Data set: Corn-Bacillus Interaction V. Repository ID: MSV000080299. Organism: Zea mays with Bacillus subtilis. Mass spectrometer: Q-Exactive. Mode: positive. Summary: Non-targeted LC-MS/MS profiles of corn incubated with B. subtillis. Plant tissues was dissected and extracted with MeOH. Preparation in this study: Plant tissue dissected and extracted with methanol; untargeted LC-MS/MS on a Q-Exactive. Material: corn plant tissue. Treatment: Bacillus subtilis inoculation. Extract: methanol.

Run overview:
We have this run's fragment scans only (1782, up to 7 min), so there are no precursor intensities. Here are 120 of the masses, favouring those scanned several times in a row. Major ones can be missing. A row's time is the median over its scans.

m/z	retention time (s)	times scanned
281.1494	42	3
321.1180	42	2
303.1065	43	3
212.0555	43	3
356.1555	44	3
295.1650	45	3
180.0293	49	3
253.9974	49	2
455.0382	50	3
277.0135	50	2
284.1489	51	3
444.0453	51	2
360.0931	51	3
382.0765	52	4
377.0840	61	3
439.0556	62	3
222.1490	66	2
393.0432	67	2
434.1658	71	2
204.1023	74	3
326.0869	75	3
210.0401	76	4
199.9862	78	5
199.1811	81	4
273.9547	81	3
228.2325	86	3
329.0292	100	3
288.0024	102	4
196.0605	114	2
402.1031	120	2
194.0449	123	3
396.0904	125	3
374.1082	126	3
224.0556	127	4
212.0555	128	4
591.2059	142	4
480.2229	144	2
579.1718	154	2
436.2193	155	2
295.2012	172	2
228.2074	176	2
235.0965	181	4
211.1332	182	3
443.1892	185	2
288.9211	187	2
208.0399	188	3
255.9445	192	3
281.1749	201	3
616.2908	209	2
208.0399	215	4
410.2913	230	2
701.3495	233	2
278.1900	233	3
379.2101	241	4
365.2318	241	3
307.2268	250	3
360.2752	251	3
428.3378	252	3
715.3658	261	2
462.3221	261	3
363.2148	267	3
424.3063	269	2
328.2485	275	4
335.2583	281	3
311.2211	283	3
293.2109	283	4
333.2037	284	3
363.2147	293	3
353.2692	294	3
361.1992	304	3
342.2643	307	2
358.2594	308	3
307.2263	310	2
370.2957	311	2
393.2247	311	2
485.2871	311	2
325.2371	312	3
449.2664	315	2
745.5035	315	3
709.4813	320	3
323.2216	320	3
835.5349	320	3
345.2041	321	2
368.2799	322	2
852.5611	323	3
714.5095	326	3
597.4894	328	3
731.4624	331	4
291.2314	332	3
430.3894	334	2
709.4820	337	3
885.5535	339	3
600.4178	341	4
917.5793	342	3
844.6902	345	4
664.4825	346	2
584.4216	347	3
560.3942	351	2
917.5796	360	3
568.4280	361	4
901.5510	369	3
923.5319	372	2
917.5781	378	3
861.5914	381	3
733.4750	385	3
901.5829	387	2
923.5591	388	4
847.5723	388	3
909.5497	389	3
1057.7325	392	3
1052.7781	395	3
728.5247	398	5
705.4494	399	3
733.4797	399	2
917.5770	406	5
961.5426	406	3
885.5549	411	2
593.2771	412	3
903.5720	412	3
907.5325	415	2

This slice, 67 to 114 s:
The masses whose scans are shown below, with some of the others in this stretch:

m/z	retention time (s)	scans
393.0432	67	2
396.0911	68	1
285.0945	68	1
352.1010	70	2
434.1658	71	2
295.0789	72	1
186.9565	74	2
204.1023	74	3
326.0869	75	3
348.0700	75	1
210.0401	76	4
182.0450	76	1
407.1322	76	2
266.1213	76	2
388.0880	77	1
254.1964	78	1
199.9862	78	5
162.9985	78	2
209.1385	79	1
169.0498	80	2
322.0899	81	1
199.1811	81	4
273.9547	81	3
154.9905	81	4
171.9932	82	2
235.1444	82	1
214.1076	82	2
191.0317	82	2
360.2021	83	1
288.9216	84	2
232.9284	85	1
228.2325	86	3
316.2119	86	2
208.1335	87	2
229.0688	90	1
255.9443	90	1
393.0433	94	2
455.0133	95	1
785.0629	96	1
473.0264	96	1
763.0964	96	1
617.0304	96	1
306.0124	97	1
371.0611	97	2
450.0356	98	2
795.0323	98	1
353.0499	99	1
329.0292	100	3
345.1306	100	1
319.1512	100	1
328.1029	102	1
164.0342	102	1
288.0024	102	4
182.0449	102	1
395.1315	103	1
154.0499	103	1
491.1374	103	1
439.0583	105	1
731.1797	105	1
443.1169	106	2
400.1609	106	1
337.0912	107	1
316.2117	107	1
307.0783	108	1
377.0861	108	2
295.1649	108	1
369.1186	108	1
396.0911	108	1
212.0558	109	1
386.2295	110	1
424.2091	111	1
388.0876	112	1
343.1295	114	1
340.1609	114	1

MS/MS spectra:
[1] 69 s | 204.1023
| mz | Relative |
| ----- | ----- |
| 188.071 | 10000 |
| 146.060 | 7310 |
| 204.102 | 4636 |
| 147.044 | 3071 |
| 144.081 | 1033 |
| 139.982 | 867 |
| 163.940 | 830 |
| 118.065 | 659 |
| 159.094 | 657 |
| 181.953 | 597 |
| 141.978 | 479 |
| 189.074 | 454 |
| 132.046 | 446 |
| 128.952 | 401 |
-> Tentative composition C12H14NO2+.
Annotated peaks: 118.065 C8H8N+; 144.081 C10H10N+; 146.060 C9H8NO+; 147.044 C9H7O2+; 188.071 C11H10NO2+; 204.102 C12H14NO2+ (precursor)
Candidates, with the chance of each: N-cyclopropyl-3-(4-hydroxyphenyl)prop-2-enamide, O=C(C=Cc1ccc(O)cc1)NC1CC1 as [M+H]+ 0.26; CC(CO)NC(=O)C=Cc1ccc(O)cc1 as [M+H-H2O]+ 0.10; 3-(4-hydroxyphenyl)-N-[(2R)-2-hydroxypropyl]prop-2-enamide, CC(O)CNC(=O)C=Cc1ccc(O)cc1 as [M+H-H2O]+ 0.08; not listed 0.56

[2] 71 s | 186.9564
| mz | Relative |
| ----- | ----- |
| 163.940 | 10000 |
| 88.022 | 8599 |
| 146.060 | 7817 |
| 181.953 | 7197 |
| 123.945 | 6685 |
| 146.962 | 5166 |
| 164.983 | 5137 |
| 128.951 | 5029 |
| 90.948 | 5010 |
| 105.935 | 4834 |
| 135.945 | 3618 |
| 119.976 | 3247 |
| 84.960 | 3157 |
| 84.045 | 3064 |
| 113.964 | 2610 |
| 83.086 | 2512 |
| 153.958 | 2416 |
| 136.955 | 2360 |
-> Reads as inorganic or metal-containing ion.

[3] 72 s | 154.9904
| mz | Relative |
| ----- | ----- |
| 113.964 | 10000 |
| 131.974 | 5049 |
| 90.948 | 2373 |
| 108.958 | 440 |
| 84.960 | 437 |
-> Reads as inorganic or metal-containing ion.

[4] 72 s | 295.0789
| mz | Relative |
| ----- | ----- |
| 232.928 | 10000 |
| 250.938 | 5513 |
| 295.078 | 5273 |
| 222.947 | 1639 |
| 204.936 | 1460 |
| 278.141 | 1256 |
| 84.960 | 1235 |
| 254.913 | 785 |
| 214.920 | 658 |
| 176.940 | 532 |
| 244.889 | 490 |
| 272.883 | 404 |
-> Reads as inorganic or metal-containing ion.

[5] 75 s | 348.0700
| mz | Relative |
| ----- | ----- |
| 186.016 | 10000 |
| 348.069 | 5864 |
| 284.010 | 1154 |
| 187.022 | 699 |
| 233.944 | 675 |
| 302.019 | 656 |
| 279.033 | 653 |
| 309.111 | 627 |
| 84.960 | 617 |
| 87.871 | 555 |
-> Ion C14H15NNaO8+, likely [M+Na]+ of C14H15NO8; structure open. This ion alone may not settle the call.
Annotated peaks: 186.016 C8H5NNaO3+; 348.069 C14H15NNaO8+ (precursor)

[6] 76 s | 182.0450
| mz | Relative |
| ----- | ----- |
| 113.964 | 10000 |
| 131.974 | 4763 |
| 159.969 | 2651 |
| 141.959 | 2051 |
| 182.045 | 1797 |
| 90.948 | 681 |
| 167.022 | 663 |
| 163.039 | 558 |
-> Composition C8H8NO4+; not identified further. A better scan would help confirm this. Some main peaks are unassigned, so the spectrum may be mixed.

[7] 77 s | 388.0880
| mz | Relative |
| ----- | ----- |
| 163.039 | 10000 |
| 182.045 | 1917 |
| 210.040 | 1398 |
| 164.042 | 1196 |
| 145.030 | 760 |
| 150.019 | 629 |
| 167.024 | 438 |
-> Ion C15H18NO11+, likely [M+H]+ of C15H17NO11; structure open.
Annotated peaks: 150.019 C7H4NO3+; 163.039 C9H7O3+; 182.045 C8H8NO4+; 210.040 C9H8NO5+
Candidates, with the chance of each: O=C(C=Cc1ccc(O)c(O)c1)OC(C(=O)O)C(O)C(O)C(O)C(=O)NO as [M+H]+ (in silico) 0.07; 2-O-Caffeoylhydroxycitric acid, O=C(O)CC(O)(C(=O)O)C(OC(=O)C=Cc1ccc(O)c(O)c1)C(=O)O as [M+NH4]+ 0.05; not listed 0.88

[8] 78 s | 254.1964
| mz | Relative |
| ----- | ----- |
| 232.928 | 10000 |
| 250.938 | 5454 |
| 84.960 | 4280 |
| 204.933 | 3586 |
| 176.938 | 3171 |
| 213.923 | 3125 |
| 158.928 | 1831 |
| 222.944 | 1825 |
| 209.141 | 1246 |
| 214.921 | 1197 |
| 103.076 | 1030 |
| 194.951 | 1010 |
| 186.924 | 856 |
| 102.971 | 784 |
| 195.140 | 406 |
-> Tentative composition C11H28NO5+. A better scan would help confirm this. Some main peaks are unassigned, so the spectrum may be mixed.

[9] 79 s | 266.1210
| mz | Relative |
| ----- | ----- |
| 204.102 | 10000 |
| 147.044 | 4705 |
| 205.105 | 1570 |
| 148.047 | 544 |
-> Ion C14H20NO2S+, likely [M]+ of C14H20NO2S; structure open.
Annotated peaks: 147.044 C9H7O2+; 204.102 C12H14NO2+
Candidates for C14H20NO2S [M]+, with the chance of each: C[S+](C)CCCNC(=O)C=Cc1ccc(O)cc1 (in silico) 0.24; not listed 0.76

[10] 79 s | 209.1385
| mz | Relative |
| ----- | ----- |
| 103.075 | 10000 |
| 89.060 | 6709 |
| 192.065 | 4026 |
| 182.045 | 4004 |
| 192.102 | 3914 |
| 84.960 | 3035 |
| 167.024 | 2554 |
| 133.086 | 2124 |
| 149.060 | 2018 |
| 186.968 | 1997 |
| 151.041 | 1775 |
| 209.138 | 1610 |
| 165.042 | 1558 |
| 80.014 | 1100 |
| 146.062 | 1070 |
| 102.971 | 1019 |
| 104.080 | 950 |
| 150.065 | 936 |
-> [M+H]+ of C9H20O5; best candidate, uncertain: COCCOCCOCCOCCO. Some main peaks are unassigned, so the spectrum may be mixed.

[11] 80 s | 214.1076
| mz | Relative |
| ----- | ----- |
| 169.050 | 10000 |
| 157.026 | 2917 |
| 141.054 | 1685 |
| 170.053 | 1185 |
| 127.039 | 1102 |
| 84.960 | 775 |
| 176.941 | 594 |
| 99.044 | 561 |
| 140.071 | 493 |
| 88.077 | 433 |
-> Composition C10H16NO4+; not identified further.
Annotated peaks: 88.077 C4H10NO+; 99.044 C5H7O2+; 127.039 C6H7O3+; 140.071 C7H10NO2+; 141.054 C7H9O3+; 169.050 C8H9O4+

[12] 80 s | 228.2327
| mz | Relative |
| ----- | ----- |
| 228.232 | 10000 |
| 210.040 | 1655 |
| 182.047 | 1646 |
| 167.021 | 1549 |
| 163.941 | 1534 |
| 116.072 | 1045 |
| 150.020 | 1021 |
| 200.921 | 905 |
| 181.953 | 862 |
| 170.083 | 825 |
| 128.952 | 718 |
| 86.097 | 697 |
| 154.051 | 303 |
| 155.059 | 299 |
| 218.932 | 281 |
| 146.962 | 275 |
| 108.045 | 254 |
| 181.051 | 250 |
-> Tentative composition C14H30NO+. A better scan would help confirm this.

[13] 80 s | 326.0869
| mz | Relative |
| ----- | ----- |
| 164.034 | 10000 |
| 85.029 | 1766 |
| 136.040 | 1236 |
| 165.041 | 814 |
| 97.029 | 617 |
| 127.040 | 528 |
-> Comes out with scan 5, and together they fit one molecule, C14H15NO8, as [M+Na]+ there and [M+H]+ here. The ion is then C14H16NO8+.
Annotated peaks: 85.029 C4H5O2+; 136.040 C7H6NO2+; 164.034 C8H6NO3+

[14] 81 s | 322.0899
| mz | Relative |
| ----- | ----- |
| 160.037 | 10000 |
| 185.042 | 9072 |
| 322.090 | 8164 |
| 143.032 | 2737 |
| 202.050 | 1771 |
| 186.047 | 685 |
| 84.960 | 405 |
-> Ion C13H17NNaO7+, likely [M+Na]+ of C13H17NO7; structure open.
Annotated peaks: 143.032 C4H8NaO4+; 160.037 C7H7NNaO2+; 185.042 C6H10NaO5+; 202.050 C11H8NO3+; 322.090 C13H17NNaO7+ (precursor)
Candidates for C13H17NO7 [M+Na]+, with the chance of each: anthraniloyl-O-glucose, Nc1ccccc1C(=O)OC1OC(CO)C(O)C(O)C1O 0.36; O=C(O)c1ccccc1NC1OC(CO)C(O)C(O)C1O 0.07; not listed 0.57

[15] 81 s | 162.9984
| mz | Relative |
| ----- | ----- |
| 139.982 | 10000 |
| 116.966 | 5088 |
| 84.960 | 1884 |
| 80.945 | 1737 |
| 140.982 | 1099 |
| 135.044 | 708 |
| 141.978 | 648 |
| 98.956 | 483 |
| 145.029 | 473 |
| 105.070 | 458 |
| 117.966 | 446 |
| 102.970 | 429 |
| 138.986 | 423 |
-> Reads as inorganic or metal-containing ion.

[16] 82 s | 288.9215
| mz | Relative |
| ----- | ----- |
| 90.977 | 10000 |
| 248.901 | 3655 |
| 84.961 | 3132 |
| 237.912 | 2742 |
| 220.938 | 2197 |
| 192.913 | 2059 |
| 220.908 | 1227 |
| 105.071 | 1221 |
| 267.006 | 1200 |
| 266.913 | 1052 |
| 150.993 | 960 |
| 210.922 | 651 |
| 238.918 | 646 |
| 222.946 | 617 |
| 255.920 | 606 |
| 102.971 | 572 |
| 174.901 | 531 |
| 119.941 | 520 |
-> Reads as inorganic or metal-containing ion.

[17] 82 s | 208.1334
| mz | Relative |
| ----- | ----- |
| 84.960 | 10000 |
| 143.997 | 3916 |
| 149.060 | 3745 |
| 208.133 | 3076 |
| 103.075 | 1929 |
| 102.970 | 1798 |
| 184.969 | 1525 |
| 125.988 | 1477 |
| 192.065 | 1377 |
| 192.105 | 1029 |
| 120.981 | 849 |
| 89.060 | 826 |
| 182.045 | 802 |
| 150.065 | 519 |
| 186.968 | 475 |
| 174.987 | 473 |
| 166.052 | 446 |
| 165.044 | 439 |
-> Tentative composition C12H18NO2+. Some main peaks are unassigned, so the spectrum may be mixed.

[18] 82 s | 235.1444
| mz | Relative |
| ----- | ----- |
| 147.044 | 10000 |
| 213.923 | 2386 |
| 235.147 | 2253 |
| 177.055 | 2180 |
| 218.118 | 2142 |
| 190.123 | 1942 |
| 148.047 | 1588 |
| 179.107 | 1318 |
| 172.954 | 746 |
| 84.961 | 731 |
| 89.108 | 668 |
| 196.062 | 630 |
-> Likely Coumaroyl putrescin, NCCCCNC(=O)C=Cc1ccc(O)cc1 (C13H18N2O2, [M+H]+).
Annotated peaks: 89.108 C4H13N2+ (piece *NCCCCN); 147.044 C9H7O2+ coumaroyl acylium; 179.107 C11H15O2+; 190.123 C12H16NO+; 218.118 C13H16NO2+
Candidates for C13H18N2O2 [M+H]+, with the chance of each: Coumaroyl putrescin, NCCCCNC(=O)C=Cc1ccc(O)cc1 0.74; not listed 0.26

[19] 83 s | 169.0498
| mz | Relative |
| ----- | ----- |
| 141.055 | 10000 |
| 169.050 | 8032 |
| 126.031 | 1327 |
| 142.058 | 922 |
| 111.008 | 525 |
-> [M+H]+ of C8H8O4; a weak lead is 2,6-Dimethoxyquinone, COC1=CC(=O)C=C(OC)C1=O or something close to it.
Annotated peaks: 111.008 C5H3O3+; 126.031 C6H6O3+•; 141.055 C7H9O3+; 169.050 C8H9O4+ (precursor)
Candidates for C8H8O4 [M+H]+, with the chance of each: 2,6-Dimethoxyquinone, COC1=CC(=O)C=C(OC)C1=O 0.31; 2,5-dihydroxy-3-methoxybenzaldehyde, COc1cc(O)cc(C=O)c1O 0.03; not listed 0.66

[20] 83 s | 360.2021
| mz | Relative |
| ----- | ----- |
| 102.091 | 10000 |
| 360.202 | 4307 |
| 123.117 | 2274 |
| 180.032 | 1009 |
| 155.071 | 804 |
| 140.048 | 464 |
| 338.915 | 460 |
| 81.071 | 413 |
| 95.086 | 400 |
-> Tentative composition C17H30NO7+. A better scan would help confirm this.
Annotated peaks: 81.071 C6H9+; 95.086 C7H11+; 102.091 C5H12NO+; 123.117 C9H15+; 155.071 C8H11O3+; 360.202 C17H30NO7+ (precursor)

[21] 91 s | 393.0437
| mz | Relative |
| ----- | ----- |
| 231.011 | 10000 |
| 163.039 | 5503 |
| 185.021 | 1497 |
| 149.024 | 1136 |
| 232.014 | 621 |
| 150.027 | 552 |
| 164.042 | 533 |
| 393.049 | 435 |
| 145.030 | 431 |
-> [M+Na]+ of C15H14O11; best candidate, uncertain: 2-O-Caffeoylhydroxycitric acid, O=C(O)CC(O)(C(=O)O)C(OC(=O)C=Cc1ccc(O)c(O)c1)C(=O)O.
Annotated peaks: 149.024 C8H5O3+; 163.039 C9H7O3+; 185.021 C9H6NaO3+; 231.011 C6H8NaO8+
Candidates for C15H14O11 [M+Na]+, with the chance of each: 2-O-Caffeoylhydroxycitric acid, O=C(O)CC(O)(C(=O)O)C(OC(=O)C=Cc1ccc(O)c(O)c1)C(=O)O 0.59; not listed 0.41

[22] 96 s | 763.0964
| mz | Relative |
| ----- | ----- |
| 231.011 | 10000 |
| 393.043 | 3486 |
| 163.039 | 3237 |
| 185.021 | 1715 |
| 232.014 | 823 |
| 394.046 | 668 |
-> Comes out with scan 21, and together they fit one molecule, C15H14O11, as [M+Na]+ there and [2M+Na]+ here. So this ion is probably C30H28NaO22+.
Annotated peaks: 163.039 C9H7O3+; 185.021 C9H6NaO3+; 231.011 C6H8NaO8+; 393.043 C15H14NaO11+

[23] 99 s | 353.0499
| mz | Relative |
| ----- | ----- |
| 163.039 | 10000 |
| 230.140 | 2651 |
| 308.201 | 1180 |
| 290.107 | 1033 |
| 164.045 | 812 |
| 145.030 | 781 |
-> Tentative composition C15H13O10+.
Annotated peaks: 163.039 C9H7O3+

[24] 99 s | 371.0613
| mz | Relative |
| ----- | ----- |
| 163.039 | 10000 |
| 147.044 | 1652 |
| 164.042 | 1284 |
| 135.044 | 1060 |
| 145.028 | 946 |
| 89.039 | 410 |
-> Appears at about the same time as scan 21, and together they fit one molecule, C15H14O11, as [M+Na]+ there and [M+H]+ here. That would make the ion C15H15O11+.
Annotated peaks: 89.039 C7H5+; 135.044 C8H7O2+; 145.028 C9H5O2+; 147.044 C9H7O2+; 163.039 C9H7O3+
Candidates for C15H14O11 [M+H]+, with the chance of each: 2-O-Caffeoylhydroxycitric acid, O=C(O)CC(O)(C(=O)O)C(OC(=O)C=Cc1ccc(O)c(O)c1)C(=O)O 0.17; not listed 0.83

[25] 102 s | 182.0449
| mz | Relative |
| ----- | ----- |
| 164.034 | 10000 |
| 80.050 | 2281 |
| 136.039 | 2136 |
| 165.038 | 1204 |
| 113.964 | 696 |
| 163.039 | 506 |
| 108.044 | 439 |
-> Tentative: DIBOA (C8H7NO4, [M+H]+), O=C1C(O)Oc2ccccc2N1O, or a close isomer. (Organoheterocyclic compounds > Benzoxazines).
Annotated peaks: 80.050 C5H6N+; 108.044 C6H6NO+; 136.039 C7H6NO2+; 164.034 C8H6NO3+

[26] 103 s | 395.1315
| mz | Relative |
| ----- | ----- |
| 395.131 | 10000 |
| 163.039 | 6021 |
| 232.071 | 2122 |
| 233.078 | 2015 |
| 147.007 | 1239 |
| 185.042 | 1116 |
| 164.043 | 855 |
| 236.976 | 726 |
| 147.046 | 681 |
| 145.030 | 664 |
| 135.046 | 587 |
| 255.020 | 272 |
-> Composition C17H24NaO9+; not identified further.
Annotated peaks: 163.039 C9H7O3+; 185.042 C6H10NaO5+; 232.071 C11H13NaO4+•; 233.078 C11H14NaO4+; 395.131 C17H24NaO9+ (precursor)
Candidates for C17H24O9 [M+Na]+, with the chance of each: Syringin, COc1cc(C=CCO)cc(OC)c1OC1OC(CO)C(O)C(O)C1O 0.10; C=CC1C(OC2OC(CO)C(O)C(O)C2O)OC=C2C(=O)OC(C)CC21 0.06; not listed 0.84

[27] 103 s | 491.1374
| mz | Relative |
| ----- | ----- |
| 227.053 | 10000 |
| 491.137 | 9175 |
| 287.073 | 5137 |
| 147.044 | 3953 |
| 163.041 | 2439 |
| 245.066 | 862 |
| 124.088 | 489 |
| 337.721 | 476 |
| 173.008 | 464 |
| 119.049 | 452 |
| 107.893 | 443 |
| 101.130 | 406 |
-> Ion C18H28NaO14+, likely [M+Na]+ of C18H28O14; structure open.
Annotated peaks: 119.049 C8H7O+; 147.044 C9H7O2+; 173.008 C6H5O6+; 227.053 C8H12NaO6+; 245.066 C10H13O7+; 287.073 C10H16NaO8+; 491.137 C18H28NaO14+ (precursor)
Candidates for C18H28O14 [M+Na]+, with the chance of each: CC(=O)OCC1OC(OC2(CO)OC(COC(C)=O)C(OC(C)=O)C2O)C(O)C(O)C1O 0.06; CC(=O)OCC1OC(OC2(COC(C)=O)OC(CO)C(O)C2O)C(O)C(OC(C)=O)C1O 0.04; CC(=O)OCC1OC(CO)(OC2OC(CO)C(O)C(OC(C)=O)C2O)C(O)C1OC(C)=O 0.03; not listed 0.87

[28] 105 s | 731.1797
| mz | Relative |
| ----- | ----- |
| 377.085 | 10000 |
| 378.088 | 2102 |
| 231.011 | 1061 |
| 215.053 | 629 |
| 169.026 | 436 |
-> Composition C32H36NaO18+; not identified further.
Annotated peaks: 169.026 C9H6NaO2+; 215.053 C7H12NaO6+; 231.011 C6H8NaO8+; 377.085 C16H18NaO9+

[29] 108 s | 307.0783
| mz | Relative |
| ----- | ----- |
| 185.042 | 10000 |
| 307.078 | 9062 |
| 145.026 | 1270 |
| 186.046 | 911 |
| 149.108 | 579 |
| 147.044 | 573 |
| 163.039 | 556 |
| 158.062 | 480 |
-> Ion C13H16NaO7+, likely [M+Na]+ of C13H16O7; structure open. Likely class: Organooxygen compounds.
Annotated peaks: 145.026 C7H6NaO2+; 147.044 C9H7O2+; 163.039 C9H7O3+; 185.042 C6H10NaO5+; 307.078 C13H16NaO7+ (precursor)
Candidates for C13H16O7 [M+Na]+, with the chance of each: Benzoyl-beta-D-glucoside, O=C(OC1OC(CO)C(O)C(O)C1O)c1ccccc1 0.28; Helicin, O=Cc1ccccc1OC1OC(CO)C(O)C(O)C1O 0.21; Helicid, O=Cc1ccc(OC2OC(CO)C(O)C(O)C2O)cc1 0.04; not listed 0.47

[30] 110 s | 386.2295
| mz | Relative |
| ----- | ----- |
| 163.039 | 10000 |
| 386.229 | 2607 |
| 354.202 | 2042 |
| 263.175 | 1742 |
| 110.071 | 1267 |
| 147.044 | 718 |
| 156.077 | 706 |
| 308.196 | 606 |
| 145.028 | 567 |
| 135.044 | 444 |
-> Losses from the precursor: CH4O to 354.202. Low-mass fragments fit 156.077 C6H10N3O2+, 110.071 C5H8N3+.

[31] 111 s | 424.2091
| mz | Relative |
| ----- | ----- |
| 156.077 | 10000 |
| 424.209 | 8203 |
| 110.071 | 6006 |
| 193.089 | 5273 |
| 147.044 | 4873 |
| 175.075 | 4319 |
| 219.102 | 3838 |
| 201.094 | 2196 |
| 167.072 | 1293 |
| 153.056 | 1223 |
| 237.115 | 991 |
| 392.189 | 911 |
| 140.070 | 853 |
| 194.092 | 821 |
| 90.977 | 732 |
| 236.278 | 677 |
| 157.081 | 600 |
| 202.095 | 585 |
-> Low-mass fragments fit 156.077 C6H10N3O2+, 110.071 C5H8N3+.

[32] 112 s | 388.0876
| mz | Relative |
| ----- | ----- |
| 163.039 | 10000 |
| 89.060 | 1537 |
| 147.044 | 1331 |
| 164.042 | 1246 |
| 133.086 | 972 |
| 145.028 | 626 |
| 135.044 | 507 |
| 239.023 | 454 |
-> Ion C15H18NO11+, likely [M+NH4]+ of C15H14O11; structure open.
Annotated peaks: 89.060 C4H9O2+; 133.086 C6H13O3+; 135.044 C8H7O2+; 145.028 C9H5O2+; 147.044 C9H7O2+; 163.039 C9H7O3+
Candidates for C15H14O11 [M+NH4]+, with the chance of each: 2-O-Caffeoylhydroxycitric acid, O=C(O)CC(O)(C(=O)O)C(OC(=O)C=Cc1ccc(O)c(O)c1)C(=O)O 0.25; not listed 0.75

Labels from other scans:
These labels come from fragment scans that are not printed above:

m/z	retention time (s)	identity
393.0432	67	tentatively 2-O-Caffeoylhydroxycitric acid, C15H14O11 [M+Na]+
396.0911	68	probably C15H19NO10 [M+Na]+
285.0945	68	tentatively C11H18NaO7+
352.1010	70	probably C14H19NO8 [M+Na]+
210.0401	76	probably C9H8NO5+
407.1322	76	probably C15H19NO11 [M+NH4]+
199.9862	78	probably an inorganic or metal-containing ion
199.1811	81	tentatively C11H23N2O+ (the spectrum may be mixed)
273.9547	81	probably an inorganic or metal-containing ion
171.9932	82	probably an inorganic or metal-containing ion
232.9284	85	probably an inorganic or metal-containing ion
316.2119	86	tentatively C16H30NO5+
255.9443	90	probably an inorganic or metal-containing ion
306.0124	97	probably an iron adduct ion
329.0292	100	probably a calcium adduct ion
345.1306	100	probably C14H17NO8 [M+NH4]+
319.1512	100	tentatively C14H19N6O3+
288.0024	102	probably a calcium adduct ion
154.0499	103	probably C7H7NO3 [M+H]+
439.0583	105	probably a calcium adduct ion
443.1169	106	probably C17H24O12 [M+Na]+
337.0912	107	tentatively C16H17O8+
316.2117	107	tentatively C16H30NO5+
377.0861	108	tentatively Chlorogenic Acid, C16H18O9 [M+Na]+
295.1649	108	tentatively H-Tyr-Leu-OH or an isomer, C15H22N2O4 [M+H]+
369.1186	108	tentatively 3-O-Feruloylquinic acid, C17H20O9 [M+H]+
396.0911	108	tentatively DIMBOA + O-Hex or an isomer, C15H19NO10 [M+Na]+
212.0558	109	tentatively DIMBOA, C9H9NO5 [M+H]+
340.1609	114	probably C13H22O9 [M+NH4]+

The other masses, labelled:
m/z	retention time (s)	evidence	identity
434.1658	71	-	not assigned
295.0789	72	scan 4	probably an inorganic or metal-containing ion
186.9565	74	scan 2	probably an inorganic or metal-containing ion
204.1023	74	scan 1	tentatively C12H14NO2+
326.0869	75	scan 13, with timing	probably [M+H]+ of the molecule that gives 348.0700 (C14H15NO8)
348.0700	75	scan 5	probably C14H15NO8 [M+Na]+
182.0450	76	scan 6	probably C8H8NO4+ (the spectrum may be mixed)
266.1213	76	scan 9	probably C14H20NO2S [M]+
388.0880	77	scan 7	probably C15H17NO11 [M+H]+
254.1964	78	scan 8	tentatively C11H28NO5+ (the spectrum may be mixed)
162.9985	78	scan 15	probably an inorganic or metal-containing ion
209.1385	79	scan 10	tentatively COCCOCCOCCOCCO, C9H20O5 [M+H]+ (the spectrum may be mixed), usually a lab contaminant
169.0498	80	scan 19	tentatively 2,6-Dimethoxyquinone or an isomer, C8H8O4 [M+H]+
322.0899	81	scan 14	probably C13H17NO7 [M+Na]+
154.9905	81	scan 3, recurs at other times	probably an inorganic or metal-containing ion (perhaps background, or a peak's tail)
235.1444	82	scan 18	likely Coumaroyl putrescin, C13H18N2O2 [M+H]+
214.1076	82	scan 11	C10H16NO4+
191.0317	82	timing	probably [M+Na]+ of the molecule that gives 169.0498 (tentatively 2,6-Dimethoxyquinone or an isomer)
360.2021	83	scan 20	tentatively C17H30NO7+
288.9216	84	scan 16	probably an inorganic or metal-containing ion
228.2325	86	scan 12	tentatively C14H30NO+
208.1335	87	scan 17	tentatively C12H18NO2+ (the spectrum may be mixed)
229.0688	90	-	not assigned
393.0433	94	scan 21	tentatively 2-O-Caffeoylhydroxycitric acid, C15H14O11 [M+Na]+
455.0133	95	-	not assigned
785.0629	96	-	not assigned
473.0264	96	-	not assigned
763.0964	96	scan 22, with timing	probably [2M+Na]+ of the molecule that gives 393.0433 (tentatively 2-O-Caffeoylhydroxycitric acid)
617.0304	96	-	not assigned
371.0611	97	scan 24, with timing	probably [M+H]+ of the molecule that gives 393.0433 (tentatively 2-O-Caffeoylhydroxycitric acid)
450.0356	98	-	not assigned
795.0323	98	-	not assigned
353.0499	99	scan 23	tentatively C15H13O10+
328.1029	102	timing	probably [M+H]+ of the molecule that gives 345.1306 (C14H17NO8)
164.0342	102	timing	probably [M+H-H2O]+ of the molecule that gives 182.0449 (tentatively DIBOA or an isomer)
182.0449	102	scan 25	tentatively DIBOA or an isomer, C8H7NO4 [M+H]+
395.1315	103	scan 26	C17H24NaO9+
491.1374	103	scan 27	probably C18H28O14 [M+Na]+
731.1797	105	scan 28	C32H36NaO18+
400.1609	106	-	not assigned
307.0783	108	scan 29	probably C13H16O7 [M+Na]+
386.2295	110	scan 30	not assigned
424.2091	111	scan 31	not assigned
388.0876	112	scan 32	probably C15H14O11 [M+NH4]+
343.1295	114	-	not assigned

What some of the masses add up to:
- At 75 s, 2 masses probably come from one molecule, C14H15NO8: 348.0700 [M+Na]+ and 326.0869 [M+H]+.
- At 80 s, 2 masses probably come from one molecule, tentatively 2,6-Dimethoxyquinone or an isomer (C8H8O4): 169.0498 [M+H]+ and 191.0317 [M+Na]+.
- At 94 s, 3 masses probably come from one molecule, tentatively 2-O-Caffeoylhydroxycitric acid (C15H14O11): 393.0433 [M+Na]+, 371.0611 [M+H]+ and 763.0964 [2M+Na]+.
- At 100 s, 2 masses probably come from one molecule, C14H17NO8: 345.1306 [M+NH4]+ and 328.1029 [M+H]+.
- At 102 s, 2 masses probably come from one molecule, tentatively DIBOA or an isomer (C8H7NO4): 182.0449 [M+H]+ and 164.0342 [M+H-H2O]+.